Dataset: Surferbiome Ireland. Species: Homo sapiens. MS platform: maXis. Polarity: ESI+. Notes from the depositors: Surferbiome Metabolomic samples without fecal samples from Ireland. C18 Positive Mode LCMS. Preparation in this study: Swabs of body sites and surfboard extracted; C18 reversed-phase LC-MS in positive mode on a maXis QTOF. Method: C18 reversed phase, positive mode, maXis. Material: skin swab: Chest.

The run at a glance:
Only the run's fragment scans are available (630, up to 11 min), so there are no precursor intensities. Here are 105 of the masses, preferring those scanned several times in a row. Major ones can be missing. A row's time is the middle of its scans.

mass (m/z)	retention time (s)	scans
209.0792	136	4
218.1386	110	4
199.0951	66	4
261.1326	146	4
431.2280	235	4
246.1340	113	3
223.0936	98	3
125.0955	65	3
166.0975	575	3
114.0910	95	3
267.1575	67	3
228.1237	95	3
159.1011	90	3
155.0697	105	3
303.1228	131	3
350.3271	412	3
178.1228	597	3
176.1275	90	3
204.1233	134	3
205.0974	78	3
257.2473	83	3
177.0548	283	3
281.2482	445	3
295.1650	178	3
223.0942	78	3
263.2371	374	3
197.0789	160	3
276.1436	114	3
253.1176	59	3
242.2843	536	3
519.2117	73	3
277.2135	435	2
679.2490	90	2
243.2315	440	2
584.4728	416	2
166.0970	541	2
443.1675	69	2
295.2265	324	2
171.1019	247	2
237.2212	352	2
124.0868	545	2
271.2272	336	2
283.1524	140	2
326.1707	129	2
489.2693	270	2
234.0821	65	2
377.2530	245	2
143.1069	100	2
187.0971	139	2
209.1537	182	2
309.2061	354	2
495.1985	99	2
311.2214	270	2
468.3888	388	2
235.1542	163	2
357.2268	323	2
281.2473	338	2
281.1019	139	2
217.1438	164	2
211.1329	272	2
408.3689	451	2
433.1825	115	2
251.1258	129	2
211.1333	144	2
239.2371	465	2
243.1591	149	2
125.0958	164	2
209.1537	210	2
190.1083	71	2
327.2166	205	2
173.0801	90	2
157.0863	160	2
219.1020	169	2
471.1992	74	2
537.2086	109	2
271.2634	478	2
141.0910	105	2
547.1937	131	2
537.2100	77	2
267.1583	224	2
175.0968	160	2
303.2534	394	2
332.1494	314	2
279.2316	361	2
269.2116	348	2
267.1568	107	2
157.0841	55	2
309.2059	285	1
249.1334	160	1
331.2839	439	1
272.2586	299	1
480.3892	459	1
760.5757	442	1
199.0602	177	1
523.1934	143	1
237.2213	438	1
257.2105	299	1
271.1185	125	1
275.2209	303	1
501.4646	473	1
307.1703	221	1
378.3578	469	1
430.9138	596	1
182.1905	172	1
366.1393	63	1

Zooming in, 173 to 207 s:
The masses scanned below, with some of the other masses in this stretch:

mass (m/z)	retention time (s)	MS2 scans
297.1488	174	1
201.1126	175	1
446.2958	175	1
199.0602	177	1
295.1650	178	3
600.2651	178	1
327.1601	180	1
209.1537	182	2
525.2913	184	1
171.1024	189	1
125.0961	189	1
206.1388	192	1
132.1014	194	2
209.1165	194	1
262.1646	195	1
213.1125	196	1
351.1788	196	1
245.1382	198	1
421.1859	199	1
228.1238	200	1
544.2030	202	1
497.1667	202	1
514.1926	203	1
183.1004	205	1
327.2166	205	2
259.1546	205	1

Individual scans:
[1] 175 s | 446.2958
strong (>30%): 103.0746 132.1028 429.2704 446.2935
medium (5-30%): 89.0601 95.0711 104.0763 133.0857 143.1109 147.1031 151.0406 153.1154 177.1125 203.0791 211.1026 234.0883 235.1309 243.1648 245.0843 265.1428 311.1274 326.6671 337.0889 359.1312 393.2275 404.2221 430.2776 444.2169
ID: Best ion formula, uncertain: C19H44NO10+.

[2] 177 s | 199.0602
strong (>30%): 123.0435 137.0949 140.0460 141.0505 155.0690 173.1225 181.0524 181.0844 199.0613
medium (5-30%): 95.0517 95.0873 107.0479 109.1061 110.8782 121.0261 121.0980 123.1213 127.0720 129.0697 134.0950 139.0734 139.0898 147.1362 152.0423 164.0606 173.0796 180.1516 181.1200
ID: Tentatively Syringic acid, COc1cc(C(=O)O)cc(OC)c1O (C9H10O5, [M+H]+). Much of the strong signal is not assigned to this ion.

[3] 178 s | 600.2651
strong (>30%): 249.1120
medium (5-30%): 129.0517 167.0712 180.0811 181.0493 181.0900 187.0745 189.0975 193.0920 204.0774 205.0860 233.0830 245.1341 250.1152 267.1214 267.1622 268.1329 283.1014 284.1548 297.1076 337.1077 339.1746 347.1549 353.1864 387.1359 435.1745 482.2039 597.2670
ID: Ion C28H42NO13+, likely [M+NH4]+ of C28H38O13; structure open.
Chance of each structure for C28H38O13 [M+NH4]+:
  Lyoniresinol 9'-glucoside, COc1cc(C2c3c(cc(OC)c(O)c3OC)CC(CO)C2COC2OC(CO)C(O)C(O)C2O)cc(OC)c1O 24%
  COc1cc(C2c3cc(OC)c(OC4OC(CO)C(O)C(O)C4O)c(OC)c3CC(CO)C2CO)cc(OC)c1O 10%
  5,5'-Dimethoxylariciresinol 4-O-glucoside, COc1cc(CC2COC(c3cc(OC)c(OC4OC(CO)C(O)C(O)C4O)c(OC)c3)C2CO)cc(OC)c1O 5%
  COc1cc(C2c3c(cc(OC)c(OC)c3O)CC(COC3OC(CO)C(O)C(O)C3O)C2CO)cc(O)c1OC 5%
  COc1cc(C2c3c(cc(OC)c(OC)c3O)CC(CO)C2COC2OC(CO)C(O)C(O)C2O)cc(OC)c1O 4%
  other 52%
Assigned peaks:
  m/z 482.2039 C23H32NO10+
  m/z 347.1549 C12H27O11+
  m/z 283.1014 C10H19O9+
  m/z 268.1329 C17H18NO2+
  m/z 267.1214 C14H19O5+
  m/z 249.1120 C14H17O4+
  m/z 233.0830 C16H11NO+•
  m/z 205.0860 C12H13O3+
  m/z 187.0745 C12H11O2+
  m/z 181.0493 C9H9O4+
  m/z 180.0811 C13H10N+
  m/z 167.0712 C9H11O3+

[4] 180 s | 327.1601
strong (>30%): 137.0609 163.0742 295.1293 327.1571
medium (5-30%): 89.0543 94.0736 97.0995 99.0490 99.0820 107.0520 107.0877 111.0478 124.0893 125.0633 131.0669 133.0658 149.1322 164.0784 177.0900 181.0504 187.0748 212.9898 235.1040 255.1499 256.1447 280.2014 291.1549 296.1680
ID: Ion C20H23O4+, likely [M+H]+ of C20H22O4; structure open. Much of the strong signal is not assigned to this ion.

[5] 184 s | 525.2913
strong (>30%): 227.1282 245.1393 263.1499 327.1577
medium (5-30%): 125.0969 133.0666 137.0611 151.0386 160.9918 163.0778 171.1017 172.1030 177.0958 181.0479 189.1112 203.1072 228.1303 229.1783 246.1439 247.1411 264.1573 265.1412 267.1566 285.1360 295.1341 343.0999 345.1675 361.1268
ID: Best ion formula, uncertain: C24H45O12+. Another ion of the same compound would help confirm this.
Assigned peaks:
  m/z 263.1499 C12H23O6+
  m/z 245.1393 C12H21O5+
  m/z 227.1282 C12H19O4+
  m/z 203.1072 C13H15O2+
  m/z 189.1112 C9H17O4+
  m/z 171.1017 C9H15O3+
  m/z 151.0386 C8H7O3+
  m/z 125.0969 C8H13O+

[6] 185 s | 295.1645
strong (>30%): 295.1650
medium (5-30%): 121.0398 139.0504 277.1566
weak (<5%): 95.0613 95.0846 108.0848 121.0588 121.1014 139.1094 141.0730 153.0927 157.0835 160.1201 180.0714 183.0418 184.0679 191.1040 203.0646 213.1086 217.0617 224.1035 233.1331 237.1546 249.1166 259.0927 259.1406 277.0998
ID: Best ion formula, uncertain: C15H23N2O4+. This scan alone may not settle the call.
Assigned peaks:
  m/z 295.1650 C15H23N2O4+ precursor
  m/z 224.1035 C12H16O4+•
  m/z 139.0504 C6H7N2O2+
  m/z 121.1014 C9H13+
  m/z 121.0398 C6H5N2O+
  m/z 95.0846 C7H11+
  m/z 95.0613 C5H7N2+

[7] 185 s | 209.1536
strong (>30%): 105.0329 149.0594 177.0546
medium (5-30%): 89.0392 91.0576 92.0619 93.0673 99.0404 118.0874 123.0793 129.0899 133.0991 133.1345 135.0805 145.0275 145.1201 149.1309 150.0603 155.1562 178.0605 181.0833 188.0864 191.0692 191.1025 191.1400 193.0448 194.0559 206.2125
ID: Best ion formula, uncertain: C13H21O2+. Much of the strong signal is not assigned to this ion.

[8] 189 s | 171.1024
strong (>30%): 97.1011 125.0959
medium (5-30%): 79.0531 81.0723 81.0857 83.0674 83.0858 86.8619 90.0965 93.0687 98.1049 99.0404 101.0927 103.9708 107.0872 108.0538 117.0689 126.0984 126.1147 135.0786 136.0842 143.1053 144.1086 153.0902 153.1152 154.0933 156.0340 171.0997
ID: The ion is C9H15O3+. This scan alone may not settle the call.
Assigned peaks:
  m/z 171.0997 C9H15O3+ precursor
  m/z 153.0902 C9H13O2+ loss of H2O
  m/z 125.0959 C8H13O+ loss of CH2O2
  m/z 117.0689 C9H9+ loss of 3 H2O
  m/z 97.1011 C7H13+ loss of C2H2O3
  m/z 83.0858 C6H11+ loss of C3H4O3

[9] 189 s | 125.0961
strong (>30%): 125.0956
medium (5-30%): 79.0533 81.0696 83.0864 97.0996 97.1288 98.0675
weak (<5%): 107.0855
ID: The ion is C8H13O+.

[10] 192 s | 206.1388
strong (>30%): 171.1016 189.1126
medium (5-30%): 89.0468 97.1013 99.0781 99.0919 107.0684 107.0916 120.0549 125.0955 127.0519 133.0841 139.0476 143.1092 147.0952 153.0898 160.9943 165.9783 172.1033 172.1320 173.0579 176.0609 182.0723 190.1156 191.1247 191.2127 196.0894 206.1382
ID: The ion is C9H20NO4+.
Assigned peaks:
  m/z 206.1382 C9H20NO4+ precursor
  m/z 189.1126 C9H17O4+ loss of NH3
  m/z 171.1016 C9H15O3+ loss of H2O + NH3
  m/z 125.0955 C8H13O+
  m/z 97.1013 C7H13+

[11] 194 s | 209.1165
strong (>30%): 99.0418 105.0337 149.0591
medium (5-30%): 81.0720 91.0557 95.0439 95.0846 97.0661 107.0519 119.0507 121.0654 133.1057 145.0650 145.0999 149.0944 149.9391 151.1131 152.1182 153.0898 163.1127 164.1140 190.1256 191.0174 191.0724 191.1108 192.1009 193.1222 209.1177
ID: The ion is C12H17O3+. This scan alone may not settle the call.

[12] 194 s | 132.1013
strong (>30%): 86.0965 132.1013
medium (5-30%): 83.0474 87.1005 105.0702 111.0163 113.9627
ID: Ion C6H14NO2+, likely [M+H]+ of C6H13NO2; structure open. This scan alone may not settle the call.
Chance of each structure for C6H13NO2 [M+H]+:
  Leucine, CC(C)CC(N)C(=O)O 50%
  Isoleucine, CCC(C)C(N)C(=O)O 6%
  other 44%
Assigned peaks:
  m/z 132.1013 C6H14NO2+ precursor
  m/z 86.0965 C5H12N+ loss of CH2O2

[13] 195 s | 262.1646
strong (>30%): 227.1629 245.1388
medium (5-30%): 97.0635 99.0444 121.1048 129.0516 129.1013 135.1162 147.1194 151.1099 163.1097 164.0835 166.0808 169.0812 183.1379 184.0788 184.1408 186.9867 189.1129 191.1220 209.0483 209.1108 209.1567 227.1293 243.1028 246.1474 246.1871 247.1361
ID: The ion is C12H24NO5+. This scan alone may not settle the call.

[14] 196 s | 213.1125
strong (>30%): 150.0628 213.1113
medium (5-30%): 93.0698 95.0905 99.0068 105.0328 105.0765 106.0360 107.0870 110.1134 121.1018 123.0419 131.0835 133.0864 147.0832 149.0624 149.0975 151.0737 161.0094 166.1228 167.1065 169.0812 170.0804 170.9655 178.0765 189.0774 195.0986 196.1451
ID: Best ion formula, uncertain: C11H17O4+.

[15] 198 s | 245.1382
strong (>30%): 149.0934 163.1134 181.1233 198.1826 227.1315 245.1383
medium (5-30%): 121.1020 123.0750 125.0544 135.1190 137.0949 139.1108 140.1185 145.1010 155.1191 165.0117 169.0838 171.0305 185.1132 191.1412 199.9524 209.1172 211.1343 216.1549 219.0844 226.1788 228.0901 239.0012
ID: The ion is C12H21O5+. This scan alone may not settle the call. Much of the strong signal is not assigned to this ion.

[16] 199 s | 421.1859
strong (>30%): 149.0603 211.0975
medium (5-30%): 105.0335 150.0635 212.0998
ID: The ion is C22H29O8+.
Assigned peaks:
  m/z 211.0975 C11H15O4+
  m/z 149.0603 C9H9O2+
  m/z 105.0335 C7H5O+

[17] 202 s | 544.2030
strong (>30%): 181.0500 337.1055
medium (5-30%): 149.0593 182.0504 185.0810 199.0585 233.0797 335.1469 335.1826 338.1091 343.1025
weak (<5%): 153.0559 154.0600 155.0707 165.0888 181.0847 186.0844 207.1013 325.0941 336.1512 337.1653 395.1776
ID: The ion is C24H34NO13+.

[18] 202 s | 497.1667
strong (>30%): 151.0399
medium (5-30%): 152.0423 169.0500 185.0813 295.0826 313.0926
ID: [M+H]+ of C23H28O12; a weak lead is COc1cc(C(=O)OCC2OC(Oc3cc(OC)c(OC)c(OC)c3)C(O)C(O)C2O)ccc1O or something close to it.
Assigned peaks:
  m/z 313.0926 C14H17O8+
  m/z 295.0826 C14H15O7+
  m/z 185.0813 C9H13O4+
  m/z 169.0500 C8H9O4+
  m/z 151.0399 C8H7O3+

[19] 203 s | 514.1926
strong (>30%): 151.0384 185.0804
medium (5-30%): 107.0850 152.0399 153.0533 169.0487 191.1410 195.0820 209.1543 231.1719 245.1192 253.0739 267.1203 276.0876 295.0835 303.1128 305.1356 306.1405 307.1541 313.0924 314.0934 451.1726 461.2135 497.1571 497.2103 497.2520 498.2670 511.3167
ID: Appears at about the same time as scan 18, and together they fit one molecule, C23H28O12, as [M+H]+ there and [M+NH4]+ here. The ion is then C23H32NO12+.
Assigned peaks:
  m/z 313.0924 C14H17O8+
  m/z 307.1541 C17H23O5+
  m/z 276.0876 C14H14NO5+
  m/z 209.1543 C13H21O2+
  m/z 185.0804 C9H13O4+
  m/z 169.0487 C8H9O4+
  m/z 151.0384 C8H7O3+
  m/z 107.0850 C8H11+

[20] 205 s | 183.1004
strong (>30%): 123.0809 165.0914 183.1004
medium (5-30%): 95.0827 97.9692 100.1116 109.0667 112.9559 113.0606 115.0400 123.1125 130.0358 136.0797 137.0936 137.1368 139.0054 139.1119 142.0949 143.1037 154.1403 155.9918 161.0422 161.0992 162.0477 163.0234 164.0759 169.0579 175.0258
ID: Neutral losses: CH2O2 to 137.0936. By mass alone: 123.0809 C8H11O+, 113.0606 C6H9O2+. Formula: undetermined. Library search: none.

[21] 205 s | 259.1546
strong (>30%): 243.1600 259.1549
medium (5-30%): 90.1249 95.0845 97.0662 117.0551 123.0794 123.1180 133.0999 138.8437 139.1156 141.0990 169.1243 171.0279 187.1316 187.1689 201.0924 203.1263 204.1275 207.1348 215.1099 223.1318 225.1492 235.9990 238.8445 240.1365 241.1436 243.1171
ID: Best ion formula, uncertain: C13H23O5+. The call may need more than this one scan.

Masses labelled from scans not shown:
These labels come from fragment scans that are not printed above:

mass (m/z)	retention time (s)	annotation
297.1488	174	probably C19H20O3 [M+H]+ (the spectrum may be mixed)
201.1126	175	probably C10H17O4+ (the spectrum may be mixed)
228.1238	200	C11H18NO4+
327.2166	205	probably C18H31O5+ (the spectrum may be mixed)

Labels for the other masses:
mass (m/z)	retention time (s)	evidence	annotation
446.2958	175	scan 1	tentatively C19H44NO10+
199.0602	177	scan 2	tentatively Syringic acid, C9H10O5 [M+H]+ (the spectrum may be mixed)
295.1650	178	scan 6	tentatively C15H23N2O4+
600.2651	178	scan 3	probably C28H38O13 [M+NH4]+
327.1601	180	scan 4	probably C20H22O4 [M+H]+ (the spectrum may be mixed)
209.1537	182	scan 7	tentatively C13H21O2+ (the spectrum may be mixed)
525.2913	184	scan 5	tentatively C24H45O12+
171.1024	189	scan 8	probably C9H15O3+
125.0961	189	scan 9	probably C8H13O+
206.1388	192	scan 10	C9H20NO4+
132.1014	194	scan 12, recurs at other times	probably C6H13NO2 [M+H]+ (perhaps background, or a peak's tail)
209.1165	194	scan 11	probably C12H17O3+
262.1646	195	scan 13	probably C12H24NO5+
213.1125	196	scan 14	tentatively C11H17O4+
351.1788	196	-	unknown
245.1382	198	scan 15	probably C12H21O5+ (the spectrum may be mixed)
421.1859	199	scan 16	C22H29O8+
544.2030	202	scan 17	probably C24H34NO13+
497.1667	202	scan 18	tentatively COc1cc(C(=O)OCC2OC(Oc3cc(OC)c(OC)c(OC)c3)C(O)C(O)C2O)ccc1O or an isomer, C23H28O12 [M+H]+
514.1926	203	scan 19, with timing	probably [M+NH4]+ of the molecule that gives 497.1667 (C23H28O12)
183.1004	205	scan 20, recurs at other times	unknown (perhaps background, or a peak's tail)
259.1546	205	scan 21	tentatively C13H23O5+

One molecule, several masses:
- At 202 s, 2 masses probably come from one molecule, tentatively COc1cc(C(=O)OCC2OC(Oc3cc(OC)c(OC)c(OC)c3)C(O)C(O)C2O)ccc1O or an isomer (C23H28O12): 497.1667 [M+H]+ and 514.1926 [M+NH4]+.